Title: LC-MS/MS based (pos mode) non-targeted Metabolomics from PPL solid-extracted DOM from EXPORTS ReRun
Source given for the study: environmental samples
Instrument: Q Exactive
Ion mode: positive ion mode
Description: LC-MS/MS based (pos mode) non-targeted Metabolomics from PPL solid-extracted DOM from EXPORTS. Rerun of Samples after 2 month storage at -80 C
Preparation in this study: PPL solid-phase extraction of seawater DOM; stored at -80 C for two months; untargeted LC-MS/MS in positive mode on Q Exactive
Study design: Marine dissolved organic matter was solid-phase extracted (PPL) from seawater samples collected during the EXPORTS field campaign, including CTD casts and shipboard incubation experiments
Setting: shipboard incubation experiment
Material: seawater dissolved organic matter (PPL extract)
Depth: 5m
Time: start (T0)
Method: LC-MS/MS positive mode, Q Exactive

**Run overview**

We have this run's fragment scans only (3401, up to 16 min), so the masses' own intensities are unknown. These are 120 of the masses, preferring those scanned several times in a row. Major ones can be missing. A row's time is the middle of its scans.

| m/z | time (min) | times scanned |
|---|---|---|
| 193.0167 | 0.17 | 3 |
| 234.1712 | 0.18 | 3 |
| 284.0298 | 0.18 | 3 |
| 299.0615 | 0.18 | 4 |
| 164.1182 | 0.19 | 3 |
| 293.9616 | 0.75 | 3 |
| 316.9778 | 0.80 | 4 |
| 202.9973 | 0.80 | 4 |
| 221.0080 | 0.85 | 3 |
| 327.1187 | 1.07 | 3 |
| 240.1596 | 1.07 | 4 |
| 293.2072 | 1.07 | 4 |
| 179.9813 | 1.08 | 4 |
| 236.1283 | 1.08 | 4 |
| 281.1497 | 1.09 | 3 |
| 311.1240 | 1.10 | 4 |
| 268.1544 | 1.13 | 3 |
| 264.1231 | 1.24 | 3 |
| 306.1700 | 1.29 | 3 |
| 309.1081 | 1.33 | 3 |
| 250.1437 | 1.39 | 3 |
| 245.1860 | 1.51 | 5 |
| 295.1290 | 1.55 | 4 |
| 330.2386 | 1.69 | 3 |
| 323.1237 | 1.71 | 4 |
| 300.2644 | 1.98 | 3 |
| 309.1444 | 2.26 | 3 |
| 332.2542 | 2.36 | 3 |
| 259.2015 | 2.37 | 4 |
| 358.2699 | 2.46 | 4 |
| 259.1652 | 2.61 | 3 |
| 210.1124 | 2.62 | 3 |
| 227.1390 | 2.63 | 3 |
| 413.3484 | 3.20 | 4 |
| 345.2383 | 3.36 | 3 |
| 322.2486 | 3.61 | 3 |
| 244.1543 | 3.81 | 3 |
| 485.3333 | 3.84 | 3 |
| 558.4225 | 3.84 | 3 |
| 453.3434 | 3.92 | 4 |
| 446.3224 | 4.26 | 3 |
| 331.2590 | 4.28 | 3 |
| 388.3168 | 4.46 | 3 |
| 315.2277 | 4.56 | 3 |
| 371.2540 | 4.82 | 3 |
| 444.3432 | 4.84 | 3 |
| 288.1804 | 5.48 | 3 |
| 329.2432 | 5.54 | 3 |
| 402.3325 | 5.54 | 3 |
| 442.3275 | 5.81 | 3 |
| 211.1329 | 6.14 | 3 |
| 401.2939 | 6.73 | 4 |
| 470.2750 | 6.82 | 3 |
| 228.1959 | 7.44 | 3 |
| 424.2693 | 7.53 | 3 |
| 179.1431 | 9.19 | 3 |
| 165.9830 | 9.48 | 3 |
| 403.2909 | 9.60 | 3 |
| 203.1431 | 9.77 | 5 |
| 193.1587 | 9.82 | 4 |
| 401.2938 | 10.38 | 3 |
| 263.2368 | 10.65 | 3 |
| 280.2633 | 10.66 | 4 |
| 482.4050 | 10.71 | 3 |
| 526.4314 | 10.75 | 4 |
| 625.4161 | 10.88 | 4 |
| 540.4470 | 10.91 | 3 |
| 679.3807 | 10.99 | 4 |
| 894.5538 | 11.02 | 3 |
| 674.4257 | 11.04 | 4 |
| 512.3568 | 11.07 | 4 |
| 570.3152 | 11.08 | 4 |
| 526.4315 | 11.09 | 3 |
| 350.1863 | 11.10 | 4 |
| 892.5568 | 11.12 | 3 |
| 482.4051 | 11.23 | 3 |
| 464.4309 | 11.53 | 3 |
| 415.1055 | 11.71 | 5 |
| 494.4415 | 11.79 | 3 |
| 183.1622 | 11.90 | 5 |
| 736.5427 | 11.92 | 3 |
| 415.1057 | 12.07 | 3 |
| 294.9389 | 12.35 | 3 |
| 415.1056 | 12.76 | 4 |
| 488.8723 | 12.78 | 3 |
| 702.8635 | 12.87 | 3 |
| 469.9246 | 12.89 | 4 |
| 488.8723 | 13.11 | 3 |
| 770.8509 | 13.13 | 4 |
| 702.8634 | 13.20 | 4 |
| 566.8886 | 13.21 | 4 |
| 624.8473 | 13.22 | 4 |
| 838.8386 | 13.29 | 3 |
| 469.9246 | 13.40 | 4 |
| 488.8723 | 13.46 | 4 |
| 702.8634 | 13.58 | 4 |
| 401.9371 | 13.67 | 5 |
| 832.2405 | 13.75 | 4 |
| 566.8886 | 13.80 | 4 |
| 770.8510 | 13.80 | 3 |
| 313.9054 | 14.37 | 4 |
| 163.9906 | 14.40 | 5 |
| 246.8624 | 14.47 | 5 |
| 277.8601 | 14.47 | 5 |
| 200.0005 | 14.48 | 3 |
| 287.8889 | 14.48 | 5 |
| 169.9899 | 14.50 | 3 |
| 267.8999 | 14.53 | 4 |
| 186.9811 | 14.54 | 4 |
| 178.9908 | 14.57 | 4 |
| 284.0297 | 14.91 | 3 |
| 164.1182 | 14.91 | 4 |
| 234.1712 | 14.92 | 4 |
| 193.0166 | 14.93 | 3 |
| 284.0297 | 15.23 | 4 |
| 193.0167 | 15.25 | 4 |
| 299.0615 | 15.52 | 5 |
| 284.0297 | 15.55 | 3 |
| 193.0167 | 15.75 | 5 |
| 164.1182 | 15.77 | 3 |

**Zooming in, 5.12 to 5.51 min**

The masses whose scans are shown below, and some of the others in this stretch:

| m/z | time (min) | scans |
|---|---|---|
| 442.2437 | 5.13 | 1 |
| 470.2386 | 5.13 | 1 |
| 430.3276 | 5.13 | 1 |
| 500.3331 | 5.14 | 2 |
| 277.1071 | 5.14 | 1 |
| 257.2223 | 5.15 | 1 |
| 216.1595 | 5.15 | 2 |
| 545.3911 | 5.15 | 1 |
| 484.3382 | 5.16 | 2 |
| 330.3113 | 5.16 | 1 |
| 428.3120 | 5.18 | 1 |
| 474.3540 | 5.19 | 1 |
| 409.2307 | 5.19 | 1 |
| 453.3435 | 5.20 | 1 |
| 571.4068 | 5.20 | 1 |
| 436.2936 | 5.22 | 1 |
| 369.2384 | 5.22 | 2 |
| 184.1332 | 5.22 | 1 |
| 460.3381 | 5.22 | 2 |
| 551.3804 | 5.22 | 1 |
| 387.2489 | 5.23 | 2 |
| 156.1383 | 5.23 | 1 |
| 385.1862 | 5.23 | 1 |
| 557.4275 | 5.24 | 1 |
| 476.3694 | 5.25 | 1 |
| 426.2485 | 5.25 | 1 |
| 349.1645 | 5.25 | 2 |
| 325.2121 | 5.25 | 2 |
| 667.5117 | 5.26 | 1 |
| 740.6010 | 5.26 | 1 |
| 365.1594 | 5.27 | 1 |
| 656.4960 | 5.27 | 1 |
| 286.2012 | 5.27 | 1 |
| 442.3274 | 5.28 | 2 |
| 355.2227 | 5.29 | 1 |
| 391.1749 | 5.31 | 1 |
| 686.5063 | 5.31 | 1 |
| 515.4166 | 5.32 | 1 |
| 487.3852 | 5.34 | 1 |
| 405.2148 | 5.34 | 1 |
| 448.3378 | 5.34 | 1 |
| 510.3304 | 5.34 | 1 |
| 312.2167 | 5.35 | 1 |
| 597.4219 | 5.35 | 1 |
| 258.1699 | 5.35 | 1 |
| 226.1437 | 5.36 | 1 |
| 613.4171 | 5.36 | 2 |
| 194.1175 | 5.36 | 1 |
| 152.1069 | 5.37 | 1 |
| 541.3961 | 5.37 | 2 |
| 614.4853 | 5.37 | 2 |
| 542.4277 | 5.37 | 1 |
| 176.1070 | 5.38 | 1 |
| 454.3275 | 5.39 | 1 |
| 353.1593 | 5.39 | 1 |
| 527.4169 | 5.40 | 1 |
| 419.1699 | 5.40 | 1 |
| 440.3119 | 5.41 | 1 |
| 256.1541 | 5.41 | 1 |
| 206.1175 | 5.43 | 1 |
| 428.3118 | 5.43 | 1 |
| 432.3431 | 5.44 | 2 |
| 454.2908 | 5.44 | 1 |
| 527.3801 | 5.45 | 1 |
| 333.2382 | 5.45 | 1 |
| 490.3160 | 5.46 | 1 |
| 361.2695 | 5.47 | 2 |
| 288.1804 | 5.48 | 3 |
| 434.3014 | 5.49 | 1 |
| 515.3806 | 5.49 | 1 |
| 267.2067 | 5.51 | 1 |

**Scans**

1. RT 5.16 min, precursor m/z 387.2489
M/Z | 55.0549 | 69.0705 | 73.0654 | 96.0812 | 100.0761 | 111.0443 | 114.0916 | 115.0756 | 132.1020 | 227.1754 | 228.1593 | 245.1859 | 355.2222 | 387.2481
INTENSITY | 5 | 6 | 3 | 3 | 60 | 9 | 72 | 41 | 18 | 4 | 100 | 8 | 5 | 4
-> C19H35N2O6+; most likely C19H34N2O6 as [M+H]+. No structure assigned. Confidence 1.00.
Annotated peaks:
  55.0549 = C4H7+
  69.0705 = C5H9+
  100.0761 = C5H10NO+
  111.0443 = C6H7O2+
  114.0916 = C6H12NO+
  115.0756 = C6H11O2+
  132.1020 = C6H14NO2+
  227.1754 = C12H23N2O2+ (C7H12O4 lost)
  228.1593 = C12H22NO3+ (C7H13NO3 lost)
  245.1859 = C12H25N2O3+ (C7H10O3 lost)
  387.2481 = C19H35N2O6+ precursor

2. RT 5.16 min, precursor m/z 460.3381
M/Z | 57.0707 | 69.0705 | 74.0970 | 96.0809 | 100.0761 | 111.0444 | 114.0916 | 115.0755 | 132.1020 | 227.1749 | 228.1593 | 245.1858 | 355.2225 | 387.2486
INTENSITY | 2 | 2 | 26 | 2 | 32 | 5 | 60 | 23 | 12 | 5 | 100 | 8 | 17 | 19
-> Ion formula probably C23H46N3O6+. Confidence 0.55.
Annotated peaks:
  74.0970 = C4H12N+
  100.0761 = C5H10NO+
  111.0444 = C6H7O2+
  114.0916 = C6H12NO+
  115.0755 = C6H11O2+
  132.1020 = C6H14NO2+
  228.1593 = C12H22NO3+
  245.1858 = C12H25N2O3+

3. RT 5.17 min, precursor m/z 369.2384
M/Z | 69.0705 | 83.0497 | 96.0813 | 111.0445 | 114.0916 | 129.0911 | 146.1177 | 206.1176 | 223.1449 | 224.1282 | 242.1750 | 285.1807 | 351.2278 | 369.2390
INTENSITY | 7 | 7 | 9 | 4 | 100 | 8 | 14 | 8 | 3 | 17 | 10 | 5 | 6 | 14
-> Ion formula C19H33N2O5+; adduct and structure open. Confidence 1.00. Class: Fatty Acyls.
Annotated peaks:
  69.0705 = C5H9+
  83.0497 = C5H7O+
  96.0813 = C6H10N+
  111.0445 = C6H7O2+
  114.0916 = C6H12NO+
  129.0911 = C7H13O2+
  146.1177 = C7H16NO2+
  206.1176 = C12H16NO2+ (C7H17NO3 lost)
  224.1282 = C12H18NO3+ (C7H15NO2 lost)
  242.1750 = C13H24NO3+ (C6H9NO2 lost)
  285.1807 = C14H25N2O4+ (C5H8O lost)
  351.2278 = C19H31N2O4+ (H2O lost)
  369.2390 = C19H33N2O5+ precursor

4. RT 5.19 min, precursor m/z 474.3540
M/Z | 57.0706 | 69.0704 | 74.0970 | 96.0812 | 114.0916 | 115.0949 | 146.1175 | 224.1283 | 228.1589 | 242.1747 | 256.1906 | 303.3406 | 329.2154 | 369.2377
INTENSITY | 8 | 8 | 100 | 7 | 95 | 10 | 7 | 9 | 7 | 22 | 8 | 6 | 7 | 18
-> Ion formula probably C24H48N3O6+. A better scan would help confirm this. Confidence 0.69.
Annotated peaks:
  57.0706 = C4H9+
  69.0704 = C5H9+
  74.0970 = C4H12N+
  96.0812 = C6H10N+
  114.0916 = C6H12NO+
  146.1175 = C7H16NO2+
  224.1283 = C12H18NO3+
  256.1906 = C14H26NO3+

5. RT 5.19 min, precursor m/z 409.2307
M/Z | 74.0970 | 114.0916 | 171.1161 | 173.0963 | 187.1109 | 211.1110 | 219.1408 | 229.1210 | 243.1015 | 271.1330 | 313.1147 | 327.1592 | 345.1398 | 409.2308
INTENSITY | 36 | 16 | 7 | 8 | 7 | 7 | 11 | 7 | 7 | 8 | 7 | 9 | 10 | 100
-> Elutes with scan 1, and together they fit one molecule, C19H34N2O6, as [M+H]+ there and [M+Na]+ here. Going by this scan only: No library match. No formula scored well. Small ions: 114.0916 C6H12NO+, 74.0970 C4H12N+.

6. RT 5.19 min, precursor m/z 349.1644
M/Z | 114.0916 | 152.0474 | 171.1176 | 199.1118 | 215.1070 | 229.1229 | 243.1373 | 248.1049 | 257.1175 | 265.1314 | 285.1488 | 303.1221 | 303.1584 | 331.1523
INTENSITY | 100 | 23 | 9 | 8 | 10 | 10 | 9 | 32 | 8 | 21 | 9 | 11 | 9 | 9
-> C19H25O6+; most likely C19H24O6 as [M+H]+. No structure assigned. Much of the strong signal is not assigned to this ion.

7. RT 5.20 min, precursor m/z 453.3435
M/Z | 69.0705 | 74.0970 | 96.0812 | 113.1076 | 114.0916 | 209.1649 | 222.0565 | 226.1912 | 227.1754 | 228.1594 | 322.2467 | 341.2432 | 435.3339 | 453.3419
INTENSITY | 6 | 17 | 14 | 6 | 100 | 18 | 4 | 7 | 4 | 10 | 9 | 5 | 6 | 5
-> Likely O=C1CCCCCNC(=O)CCCCCNC(=O)CCCCCNC(=O)CCCCCN1 (C24H44N4O4, [M+H]+). Confidence 0.74. Class: Lactams.
Annotated peaks:
  69.0705 = C5H9+
  74.0970 = C4H12N+
  96.0812 = C6H10N+
  113.1076 = C6H13N2+
  114.0916 = C6H12NO+
  209.1649 = C12H21N2O+
  226.1912 = C12H24N3O+
  227.1754 = C12H23N2O2+
  228.1594 = C12H22NO3+
  435.3339 = C24H43N4O3+ (H2O lost)
  453.3419 = C24H45N4O4+ precursor
Ranked candidates for C24H44N4O4 [M+H]+:
  0.74 O=C1CCCCCNC(=O)CCCCCNC(=O)CCCCCNC(=O)CCCCCN1
  0.26 other

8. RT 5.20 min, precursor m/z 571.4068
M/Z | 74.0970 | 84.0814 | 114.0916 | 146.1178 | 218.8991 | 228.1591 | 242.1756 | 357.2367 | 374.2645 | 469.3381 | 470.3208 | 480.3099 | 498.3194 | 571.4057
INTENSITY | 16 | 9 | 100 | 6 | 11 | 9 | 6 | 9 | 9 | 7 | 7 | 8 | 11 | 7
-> Ion formula probably C29H55N4O7+. Confidence 0.55.
Annotated peaks:
  74.0970 = C4H12N+
  84.0814 = C5H10N+
  114.0916 = C6H12NO+
  146.1178 = C7H16NO2+
  242.1756 = C13H24NO3+
  498.3194 = C25H44N3O7+ (C4H11N lost)
  571.4057 = C29H55N4O7+ precursor

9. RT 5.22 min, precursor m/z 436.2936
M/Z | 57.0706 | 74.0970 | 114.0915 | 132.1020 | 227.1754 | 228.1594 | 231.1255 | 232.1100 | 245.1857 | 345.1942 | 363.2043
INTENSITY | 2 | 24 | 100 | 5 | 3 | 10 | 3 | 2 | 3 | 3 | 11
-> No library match. No formula scored well. Small ions: 132.1020 C6H14NO2+, 114.0915 C6H12NO+, 74.0970 C4H12N+.

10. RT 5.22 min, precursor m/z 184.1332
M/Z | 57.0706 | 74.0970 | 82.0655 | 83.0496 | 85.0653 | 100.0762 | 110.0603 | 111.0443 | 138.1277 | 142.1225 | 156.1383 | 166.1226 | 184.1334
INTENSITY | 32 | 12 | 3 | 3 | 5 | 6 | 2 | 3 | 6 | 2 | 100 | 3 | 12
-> Ion formula C10H18NO2+; adduct and structure open. May be an in-source fragment. Confidence 1.00.
Annotated peaks:
  57.0706 = C4H9+ (C6H9NO2 lost)
  74.0970 = C4H12N+ (C6H6O2 lost)
  85.0653 = C5H9O+ (C5H9NO lost)
  100.0762 = C5H10NO+ (C5H8O lost)
  138.1277 = C9H16N+ (CH2O2 lost)
  156.1383 = C9H18NO+ (CO lost)
  184.1334 = C10H18NO2+ precursor

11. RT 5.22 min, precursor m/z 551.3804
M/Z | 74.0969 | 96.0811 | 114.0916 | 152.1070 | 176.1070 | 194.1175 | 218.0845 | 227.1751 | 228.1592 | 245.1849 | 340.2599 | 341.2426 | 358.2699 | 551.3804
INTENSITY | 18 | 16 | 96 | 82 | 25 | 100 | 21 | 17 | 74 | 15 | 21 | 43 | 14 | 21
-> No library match. No formula scored well. Small ions: 152.1070 C9H14NO+, 114.0916 C6H12NO+, 96.0811 C6H10N+, 74.0969 C4H12N+.

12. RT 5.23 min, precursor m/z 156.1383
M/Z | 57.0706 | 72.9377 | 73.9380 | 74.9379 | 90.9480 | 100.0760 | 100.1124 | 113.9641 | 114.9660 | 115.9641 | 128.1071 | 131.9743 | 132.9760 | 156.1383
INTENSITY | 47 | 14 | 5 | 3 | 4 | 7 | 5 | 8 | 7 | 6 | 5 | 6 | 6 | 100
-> C9H18NO+; most likely C9H17NO as [M+H]+. No structure assigned. Confidence 0.84.
Annotated peaks:
  57.0706 = C4H9+ (C5H9NO lost)
  100.0760 = C5H10NO+ (C4H8 lost)
  100.1124 = C6H14N+ (C3H4O lost)
  128.1071 = C7H14NO+ (C2H4 lost)
  156.1383 = C9H18NO+ precursor

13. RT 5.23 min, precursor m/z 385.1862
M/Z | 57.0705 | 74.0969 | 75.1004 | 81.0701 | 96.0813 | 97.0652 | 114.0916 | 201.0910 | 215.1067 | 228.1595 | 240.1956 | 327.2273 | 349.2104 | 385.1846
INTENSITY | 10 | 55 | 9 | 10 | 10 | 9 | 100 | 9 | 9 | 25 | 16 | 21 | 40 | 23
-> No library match. No formula scored well. Neutral losses: HCl to 349.2104. Small ions: 114.0916 C6H12NO+, 97.0652 C6H9O+, 96.0813 C6H10N+, 81.0701 C6H9+, 74.0969 C4H12N+, 57.0705 C4H9+.

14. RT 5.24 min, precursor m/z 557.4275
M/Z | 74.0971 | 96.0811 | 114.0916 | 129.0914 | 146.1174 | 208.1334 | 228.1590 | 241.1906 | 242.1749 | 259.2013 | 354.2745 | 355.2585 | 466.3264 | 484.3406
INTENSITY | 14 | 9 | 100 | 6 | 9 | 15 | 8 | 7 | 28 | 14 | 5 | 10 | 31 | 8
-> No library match. No formula scored well. Small ions: 146.1174 C7H16NO2+, 129.0914 C7H13O2+, 114.0916 C6H12NO+, 96.0811 C6H10N+, 74.0971 C4H12N+.

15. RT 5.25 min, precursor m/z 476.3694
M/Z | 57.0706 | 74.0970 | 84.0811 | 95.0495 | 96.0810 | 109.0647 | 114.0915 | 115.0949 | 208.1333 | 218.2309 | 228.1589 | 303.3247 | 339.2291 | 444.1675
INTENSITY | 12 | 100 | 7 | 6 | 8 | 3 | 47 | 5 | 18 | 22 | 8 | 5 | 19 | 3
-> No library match. Tentative formulas, best first: C24H50N3O6+, score 0.38. Small ions: 114.0915 C6H12NO+, 96.0810 C6H10N+, 95.0495 C6H7O+, 84.0811 C5H10N+, 74.0970 C4H12N+, 57.0706 C4H9+.

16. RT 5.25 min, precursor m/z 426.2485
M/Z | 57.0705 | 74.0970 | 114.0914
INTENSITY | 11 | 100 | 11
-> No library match. Tentative formulas, best first: C22H36NO7+, score 0.87. Small ions: 114.0914 C6H12NO+, 74.0970 C4H12N+, 57.0705 C4H9+.

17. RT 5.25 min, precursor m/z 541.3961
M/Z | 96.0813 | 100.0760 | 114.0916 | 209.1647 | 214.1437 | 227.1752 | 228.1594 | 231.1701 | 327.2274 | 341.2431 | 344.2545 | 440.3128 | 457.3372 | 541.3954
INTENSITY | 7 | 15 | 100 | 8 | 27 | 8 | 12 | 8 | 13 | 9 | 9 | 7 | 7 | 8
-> C28H53N4O6+; most likely C28H52N4O6 as [M+H]+. No structure assigned. Confidence 0.71.
Annotated peaks:
  96.0813 = C6H10N+
  100.0760 = C5H10NO+
  114.0916 = C6H12NO+
  209.1647 = C12H21N2O+
  214.1437 = C11H20NO3+
  227.1752 = C12H23N2O2+
  228.1594 = C12H22NO3+
  231.1701 = C11H23N2O3+
  344.2545 = C17H34N3O4+ (C11H19NO2 lost)
  440.3128 = C23H42N3O5+ (C5H11NO lost)
  541.3954 = C28H53N4O6+ precursor

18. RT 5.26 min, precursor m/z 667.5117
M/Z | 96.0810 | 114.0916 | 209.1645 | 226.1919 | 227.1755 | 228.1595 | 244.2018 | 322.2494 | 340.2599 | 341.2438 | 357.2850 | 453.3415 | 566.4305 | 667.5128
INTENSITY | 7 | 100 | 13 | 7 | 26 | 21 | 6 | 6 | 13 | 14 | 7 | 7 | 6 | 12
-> Ion formula probably C35H67N6O6+. Confidence 0.54.
Annotated peaks:
  96.0810 = C6H10N+
  114.0916 = C6H12NO+
  209.1645 = C12H21N2O+
  226.1919 = C12H24N3O+
  227.1755 = C12H23N2O2+
  228.1595 = C12H22NO3+
  244.2018 = C12H26N3O2+
  322.2494 = C18H32N3O2+
  340.2599 = C18H34N3O3+
  341.2438 = C18H33N2O4+
  453.3415 = C19H45N6O6+
  667.5128 = C35H67N6O6+ precursor
Ranked candidates for C35H66N6O6 [M+H]+:
  0.12 CCCCC(=O)NCCCCCC(=O)NCCCCCC(=O)NCCCCCC(=O)NCCCCCC(=O)NCCCCCC(N)=O (in silico)
  0.88 other

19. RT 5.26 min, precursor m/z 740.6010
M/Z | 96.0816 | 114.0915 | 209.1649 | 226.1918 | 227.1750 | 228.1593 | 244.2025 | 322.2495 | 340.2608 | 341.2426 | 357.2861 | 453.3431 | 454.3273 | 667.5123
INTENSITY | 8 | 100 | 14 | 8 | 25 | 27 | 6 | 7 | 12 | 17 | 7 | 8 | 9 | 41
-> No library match. No formula scored well. Small ions: 114.0915 C6H12NO+, 96.0816 C6H10N+.

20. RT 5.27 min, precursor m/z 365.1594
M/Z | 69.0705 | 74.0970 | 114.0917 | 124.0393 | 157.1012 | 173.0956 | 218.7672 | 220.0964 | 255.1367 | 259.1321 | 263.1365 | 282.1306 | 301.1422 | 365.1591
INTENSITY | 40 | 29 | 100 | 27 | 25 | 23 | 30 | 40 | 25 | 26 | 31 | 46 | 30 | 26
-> Ion formula C19H25O7+; adduct and structure open. A better scan would help confirm this.

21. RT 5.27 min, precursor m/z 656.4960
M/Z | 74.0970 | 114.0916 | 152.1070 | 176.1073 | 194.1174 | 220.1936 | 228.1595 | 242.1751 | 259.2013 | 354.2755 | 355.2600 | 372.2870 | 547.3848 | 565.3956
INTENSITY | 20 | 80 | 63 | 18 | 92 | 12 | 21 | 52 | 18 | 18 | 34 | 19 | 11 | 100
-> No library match. No formula scored well. Small ions: 152.1070 C9H14NO+, 114.0916 C6H12NO+, 74.0970 C4H12N+.

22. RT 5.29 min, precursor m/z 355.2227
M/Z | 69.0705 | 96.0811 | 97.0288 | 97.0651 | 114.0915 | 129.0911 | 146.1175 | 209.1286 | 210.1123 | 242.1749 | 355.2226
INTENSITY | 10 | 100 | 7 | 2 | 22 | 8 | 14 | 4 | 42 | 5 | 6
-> C18H31N2O5+; most likely C18H30N2O5 as [M+H]+. No structure assigned. Confidence 0.89.
Annotated peaks:
  69.0705 = C5H9+
  96.0811 = C6H10N+
  97.0288 = C5H5O2+
  114.0915 = C6H12NO+
  129.0911 = C7H13O2+
  146.1175 = C7H16NO2+
  209.1286 = C11H17N2O2+ (C7H14O3 lost)
  210.1123 = C11H16NO3+ (C7H15NO2 lost)
  242.1749 = C13H24NO3+ (C5H7NO2 lost)
  355.2226 = C18H31N2O5+ precursor

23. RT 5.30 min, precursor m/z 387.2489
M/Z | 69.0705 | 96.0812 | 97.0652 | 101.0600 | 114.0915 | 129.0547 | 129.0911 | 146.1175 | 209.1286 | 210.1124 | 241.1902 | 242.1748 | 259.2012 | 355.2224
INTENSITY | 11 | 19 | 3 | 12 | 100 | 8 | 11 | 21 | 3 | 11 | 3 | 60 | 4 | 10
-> C19H35N2O6+; most likely C19H34N2O6 as [M+H]+. No structure assigned. Confidence 0.98. Class: Fatty Acyls.
Annotated peaks:
  69.0705 = C5H9+
  96.0812 = C6H10N+
  101.0600 = C5H9O2+
  114.0915 = C6H12NO+
  129.0547 = C6H9O3+
  129.0911 = C7H13O2+
  146.1175 = C7H16NO2+
  210.1124 = C11H16NO3+ (C8H19NO3 lost)
  242.1748 = C13H24NO3+ (C6H11NO3 lost)
Ranked candidates for C19H34N2O6 [M+H]+:
  0.16 COC(=O)CCCCCNC(=O)CCCCCNC(=O)CCCCC(=O)O (in silico)
  0.84 other

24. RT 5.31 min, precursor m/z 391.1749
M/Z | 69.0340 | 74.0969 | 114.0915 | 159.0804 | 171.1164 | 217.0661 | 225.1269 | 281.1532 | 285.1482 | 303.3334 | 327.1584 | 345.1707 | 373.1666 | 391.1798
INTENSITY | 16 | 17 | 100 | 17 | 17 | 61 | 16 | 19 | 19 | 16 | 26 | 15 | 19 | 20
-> Ion formula C21H27O7+; adduct and structure open.

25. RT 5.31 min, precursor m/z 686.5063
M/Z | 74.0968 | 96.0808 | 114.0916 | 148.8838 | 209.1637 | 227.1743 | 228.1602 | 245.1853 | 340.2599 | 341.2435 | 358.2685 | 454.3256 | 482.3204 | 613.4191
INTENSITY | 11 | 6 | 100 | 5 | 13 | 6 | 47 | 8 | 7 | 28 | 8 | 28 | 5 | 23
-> Ion formula probably C35H68N5O8+. A better scan would help confirm this. Confidence 0.74.
Annotated peaks:
  74.0968 = C4H12N+
  96.0808 = C6H10N+
  114.0916 = C6H12NO+
  209.1637 = C10H19N5+•
  228.1602 = C12H22NO3+
  340.2599 = C18H34N3O3+
  341.2435 = C18H33N2O4+
  454.3256 = C19H44N5O7+
  482.3204 = C20H44N5O8+
  613.4191 = C31H57N4O8+ (C4H11N lost)

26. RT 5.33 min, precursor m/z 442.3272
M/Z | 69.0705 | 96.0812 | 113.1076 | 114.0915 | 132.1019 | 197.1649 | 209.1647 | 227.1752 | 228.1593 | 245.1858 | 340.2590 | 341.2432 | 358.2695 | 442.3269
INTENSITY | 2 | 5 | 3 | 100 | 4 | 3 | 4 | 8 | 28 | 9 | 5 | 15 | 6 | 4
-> C23H44N3O5+; most likely C23H43N3O5 as [M+H]+. No structure assigned. Confidence 0.84.
Annotated peaks:
  96.0812 = C6H10N+
  114.0915 = C6H12NO+
  132.1019 = C6H14NO2+
  209.1647 = C12H21N2O+
  227.1752 = C12H23N2O2+
  228.1593 = C12H22NO3+
  245.1858 = C12H25N2O3+ (C11H19NO2 lost)
  442.3269 = C23H44N3O5+ precursor

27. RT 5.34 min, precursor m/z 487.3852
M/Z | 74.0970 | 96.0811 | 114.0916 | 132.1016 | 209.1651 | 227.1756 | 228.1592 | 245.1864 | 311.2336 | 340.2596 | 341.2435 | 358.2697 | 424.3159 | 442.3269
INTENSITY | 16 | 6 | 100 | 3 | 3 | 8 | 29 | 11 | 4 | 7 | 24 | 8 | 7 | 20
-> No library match. Tentative formulas, best first: C25H51N4O5+, score 0.10. Small ions: 114.0916 C6H12NO+, 96.0811 C6H10N+, 74.0970 C4H12N+.

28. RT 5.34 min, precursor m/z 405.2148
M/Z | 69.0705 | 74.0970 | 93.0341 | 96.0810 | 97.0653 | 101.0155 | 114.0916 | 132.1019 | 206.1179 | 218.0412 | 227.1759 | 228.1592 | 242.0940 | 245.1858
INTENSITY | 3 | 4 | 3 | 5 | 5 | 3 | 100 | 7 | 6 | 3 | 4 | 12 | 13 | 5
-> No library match. No formula scored well. Small ions: 132.1019 C6H14NO2+, 114.0916 C6H12NO+.

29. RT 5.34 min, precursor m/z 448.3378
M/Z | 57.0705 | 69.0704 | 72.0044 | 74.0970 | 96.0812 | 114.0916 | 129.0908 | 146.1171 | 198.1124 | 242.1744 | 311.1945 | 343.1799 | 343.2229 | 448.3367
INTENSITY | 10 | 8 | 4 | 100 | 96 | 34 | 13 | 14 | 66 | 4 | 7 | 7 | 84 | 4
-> Ion formula probably C22H46N3O6+. This ion alone may not settle the call. Confidence 0.66.
Annotated peaks:
  57.0705 = C4H9+
  69.0704 = C5H9+
  74.0970 = C4H12N+
  96.0812 = C6H10N+
  114.0916 = C6H12NO+
  129.0908 = C7H13O2+
  146.1171 = C7H16NO2+
  198.1124 = C10H16NO3+
  448.3367 = C22H46N3O6+ precursor

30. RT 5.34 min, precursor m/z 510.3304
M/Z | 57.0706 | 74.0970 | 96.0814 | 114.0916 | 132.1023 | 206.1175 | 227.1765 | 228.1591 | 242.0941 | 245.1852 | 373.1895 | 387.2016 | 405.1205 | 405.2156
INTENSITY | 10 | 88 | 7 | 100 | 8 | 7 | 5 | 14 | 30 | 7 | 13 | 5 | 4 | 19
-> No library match. No formula scored well. Small ions: 132.1023 C6H14NO2+, 114.0916 C6H12NO+, 96.0814 C6H10N+, 74.0970 C4H12N+.

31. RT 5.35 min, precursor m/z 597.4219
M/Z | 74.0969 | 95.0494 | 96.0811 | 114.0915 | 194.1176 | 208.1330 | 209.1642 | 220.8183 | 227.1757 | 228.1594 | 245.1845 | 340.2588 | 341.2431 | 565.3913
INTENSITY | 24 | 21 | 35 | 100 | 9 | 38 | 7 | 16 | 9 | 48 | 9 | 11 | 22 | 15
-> Ion formula probably C31H57N4O7+. Confidence 0.52.
Annotated peaks:
  74.0969 = C4H12N+
  95.0494 = C6H7O+
  96.0811 = C6H10N+
  114.0915 = C6H12NO+
  194.1176 = C11H16NO2+
  208.1330 = C12H18NO2+
  227.1757 = C12H23N2O2+
  228.1594 = C12H22NO3+

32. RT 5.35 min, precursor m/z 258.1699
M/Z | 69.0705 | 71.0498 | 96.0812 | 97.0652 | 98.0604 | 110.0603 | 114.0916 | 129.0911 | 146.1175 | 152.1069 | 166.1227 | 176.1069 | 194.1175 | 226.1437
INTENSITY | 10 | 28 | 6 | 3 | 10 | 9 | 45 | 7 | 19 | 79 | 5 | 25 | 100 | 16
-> C13H24NO4+; most likely C13H23NO4 as [M+H]+. No structure assigned. Confidence 0.85. Class: Fatty Acyls.
Annotated peaks:
  69.0705 = C5H9+ (C8H15NO4 lost)
  71.0498 = C4H7O+ (C9H17NO3 lost)
  96.0812 = C6H10N+ (C7H14O4 lost)
  98.0604 = C5H8NO+ (C8H16O3 lost)
  110.0603 = C6H8NO+ (C7H16O3 lost)
  114.0916 = C6H12NO+ (C7H12O3 lost)
  129.0911 = C7H13O2+ (C6H11NO2 lost)
  146.1175 = C7H16NO2+ (C6H8O2 lost)
  152.1069 = C9H14NO+ (C4H10O3 lost)
  166.1227 = C10H16NO+ (C3H8O3 lost)
  176.1069 = C11H14NO+
  194.1175 = C11H16NO2+
  226.1437 = C12H20NO3+ (CH4O lost)

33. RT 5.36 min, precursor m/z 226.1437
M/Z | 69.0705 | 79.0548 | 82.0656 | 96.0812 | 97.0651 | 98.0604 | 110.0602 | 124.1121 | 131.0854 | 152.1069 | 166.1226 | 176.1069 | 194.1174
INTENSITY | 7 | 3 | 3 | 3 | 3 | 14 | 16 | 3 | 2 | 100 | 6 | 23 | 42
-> C12H20NO3+; most likely C12H19NO3 as [M+H]+. No structure assigned. Confidence 0.88.
Annotated peaks:
  69.0705 = C5H9+ (C7H11NO3 lost)
  98.0604 = C5H8NO+ (C7H12O2 lost)
  110.0602 = C6H8NO+ (C6H12O2 lost)
  152.1069 = C9H14NO+ (C3H6O2 lost)
  166.1226 = C10H16NO+ (C2H4O2 lost)
  176.1069 = C11H14NO+
  194.1174 = C11H16NO2+ (CH4O lost)

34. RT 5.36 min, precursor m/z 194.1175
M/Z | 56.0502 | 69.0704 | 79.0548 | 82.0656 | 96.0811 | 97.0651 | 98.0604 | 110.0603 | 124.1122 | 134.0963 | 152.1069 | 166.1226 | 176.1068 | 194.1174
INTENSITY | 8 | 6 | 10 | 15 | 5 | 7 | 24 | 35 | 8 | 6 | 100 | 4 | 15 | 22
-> Ion formula C11H16NO2+; adduct and structure open. Confidence 1.00.
Annotated peaks:
  56.0502 = C3H6N+ (C8H10O2 lost)
  69.0704 = C5H9+ (C6H7NO2 lost)
  79.0548 = C6H7+ (C5H9NO2 lost)
  82.0656 = C5H8N+ (C6H8O2 lost)
  96.0811 = C6H10N+ (C5H6O2 lost)
  97.0651 = C6H9O+ (C5H7NO lost)
  98.0604 = C5H8NO+ (C6H8O lost)
  110.0603 = C6H8NO+ (C5H8O lost)
  124.1122 = C8H14N+ (C3H2O2 lost)
  134.0963 = C9H12N+ (C2H4O2 lost)
  152.1069 = C9H14NO+ (C2H2O lost)
  166.1226 = C10H16NO+ (CO lost)
  176.1068 = C11H14NO+ (H2O lost)
  194.1174 = C11H16NO2+ precursor

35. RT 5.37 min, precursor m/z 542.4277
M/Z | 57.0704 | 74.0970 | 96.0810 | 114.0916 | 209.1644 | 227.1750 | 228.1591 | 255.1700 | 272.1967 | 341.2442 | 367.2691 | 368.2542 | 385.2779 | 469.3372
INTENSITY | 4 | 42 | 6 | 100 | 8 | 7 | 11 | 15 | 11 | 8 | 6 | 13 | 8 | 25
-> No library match. No formula scored well. Small ions: 114.0916 C6H12NO+, 96.0810 C6H10N+, 74.0970 C4H12N+.

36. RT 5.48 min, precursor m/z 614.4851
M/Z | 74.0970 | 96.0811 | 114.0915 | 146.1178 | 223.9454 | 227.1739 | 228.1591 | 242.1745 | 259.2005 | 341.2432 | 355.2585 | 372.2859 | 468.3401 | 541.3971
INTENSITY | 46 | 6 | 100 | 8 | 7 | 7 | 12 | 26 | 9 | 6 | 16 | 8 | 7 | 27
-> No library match. No formula scored well. Small ions: 146.1178 C7H16NO2+, 114.0915 C6H12NO+, 96.0811 C6H10N+, 74.0970 C4H12N+.

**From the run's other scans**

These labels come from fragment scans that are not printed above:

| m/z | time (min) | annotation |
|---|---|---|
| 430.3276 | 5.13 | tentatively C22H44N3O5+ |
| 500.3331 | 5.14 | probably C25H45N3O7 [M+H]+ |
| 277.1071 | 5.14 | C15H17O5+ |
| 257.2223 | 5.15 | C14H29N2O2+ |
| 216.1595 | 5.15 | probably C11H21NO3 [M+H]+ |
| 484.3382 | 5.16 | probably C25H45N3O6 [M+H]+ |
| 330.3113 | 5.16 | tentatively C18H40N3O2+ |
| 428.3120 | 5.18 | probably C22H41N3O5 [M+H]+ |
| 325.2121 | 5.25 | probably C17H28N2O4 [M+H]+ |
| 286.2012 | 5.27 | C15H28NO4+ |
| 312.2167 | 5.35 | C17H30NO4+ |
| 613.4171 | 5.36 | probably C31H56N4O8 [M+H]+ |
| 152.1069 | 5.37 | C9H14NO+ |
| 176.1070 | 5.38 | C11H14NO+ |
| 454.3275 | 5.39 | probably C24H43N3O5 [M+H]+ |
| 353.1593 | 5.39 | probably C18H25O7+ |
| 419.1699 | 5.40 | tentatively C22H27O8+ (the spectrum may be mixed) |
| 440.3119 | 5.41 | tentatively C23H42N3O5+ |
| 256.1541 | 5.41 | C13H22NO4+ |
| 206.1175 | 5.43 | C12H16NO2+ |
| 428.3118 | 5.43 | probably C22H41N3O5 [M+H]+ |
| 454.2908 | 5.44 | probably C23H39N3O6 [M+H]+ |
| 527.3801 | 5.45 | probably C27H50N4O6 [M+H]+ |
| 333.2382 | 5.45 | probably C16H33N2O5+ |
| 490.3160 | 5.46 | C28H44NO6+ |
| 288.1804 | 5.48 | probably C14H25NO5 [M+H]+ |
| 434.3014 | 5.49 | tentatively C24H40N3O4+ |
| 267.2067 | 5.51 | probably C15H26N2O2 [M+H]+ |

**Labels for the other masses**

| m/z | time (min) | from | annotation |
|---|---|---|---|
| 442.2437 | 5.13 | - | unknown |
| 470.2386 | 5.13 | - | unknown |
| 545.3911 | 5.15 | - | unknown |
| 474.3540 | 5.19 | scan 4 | tentatively C24H48N3O6+ |
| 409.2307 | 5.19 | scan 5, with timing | probably [M+Na]+ of the molecule that gives 387.2489 (C19H34N2O6) |
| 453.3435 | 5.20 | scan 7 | likely O=C1CCCCCNC(=O)CCCCCNC(=O)CCCCCNC(=O)CCCCCN1, C24H44N4O4 [M+H]+, usually a lab contaminant |
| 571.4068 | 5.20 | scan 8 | tentatively C29H55N4O7+ |
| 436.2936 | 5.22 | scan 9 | unknown |
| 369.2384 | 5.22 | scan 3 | C19H33N2O5+ |
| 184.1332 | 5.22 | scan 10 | C10H18NO2+ |
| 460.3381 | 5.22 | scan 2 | tentatively C23H46N3O6+ |
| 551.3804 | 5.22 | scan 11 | unknown |
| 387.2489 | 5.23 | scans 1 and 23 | probably C19H34N2O6 [M+H]+ |
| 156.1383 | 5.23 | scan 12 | probably C9H17NO [M+H]+ |
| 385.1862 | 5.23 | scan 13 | unknown |
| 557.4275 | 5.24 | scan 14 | unknown |
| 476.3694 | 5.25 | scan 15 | unknown |
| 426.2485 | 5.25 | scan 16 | unknown |
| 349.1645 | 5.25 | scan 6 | probably C19H24O6 [M+H]+ (the spectrum may be mixed) |
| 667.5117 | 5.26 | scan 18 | tentatively C35H67N6O6+ |
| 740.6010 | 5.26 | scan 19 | unknown |
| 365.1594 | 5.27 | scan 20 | probably C19H25O7+ |
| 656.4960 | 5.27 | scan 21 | unknown |
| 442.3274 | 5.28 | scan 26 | probably C23H43N3O5 [M+H]+ |
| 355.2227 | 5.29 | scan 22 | probably C18H30N2O5 [M+H]+ |
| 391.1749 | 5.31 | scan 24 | probably C21H27O7+ |
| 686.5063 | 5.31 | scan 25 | tentatively C35H68N5O8+ |
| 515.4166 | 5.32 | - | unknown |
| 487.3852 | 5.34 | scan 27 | unknown |
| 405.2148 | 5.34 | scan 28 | unknown |
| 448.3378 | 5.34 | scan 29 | tentatively C22H46N3O6+ |
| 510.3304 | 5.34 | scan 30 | unknown |
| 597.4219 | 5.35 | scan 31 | tentatively C31H57N4O7+ |
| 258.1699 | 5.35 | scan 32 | probably C13H23NO4 [M+H]+ |
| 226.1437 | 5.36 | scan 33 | probably C12H19NO3 [M+H]+ |
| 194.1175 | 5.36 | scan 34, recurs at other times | C11H16NO2+ (perhaps background, or a peak's tail) |
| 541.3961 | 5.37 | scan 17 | probably C28H52N4O6 [M+H]+ |
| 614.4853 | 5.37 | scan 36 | unknown |
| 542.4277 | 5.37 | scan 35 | unknown |
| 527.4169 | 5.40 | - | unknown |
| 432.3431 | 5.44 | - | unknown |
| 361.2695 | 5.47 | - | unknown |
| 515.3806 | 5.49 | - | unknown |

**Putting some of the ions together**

- At 5.23 min, 2 masses probably come from one molecule, C19H34N2O6: 387.2489 [M+H]+ and 409.2307 [M+Na]+.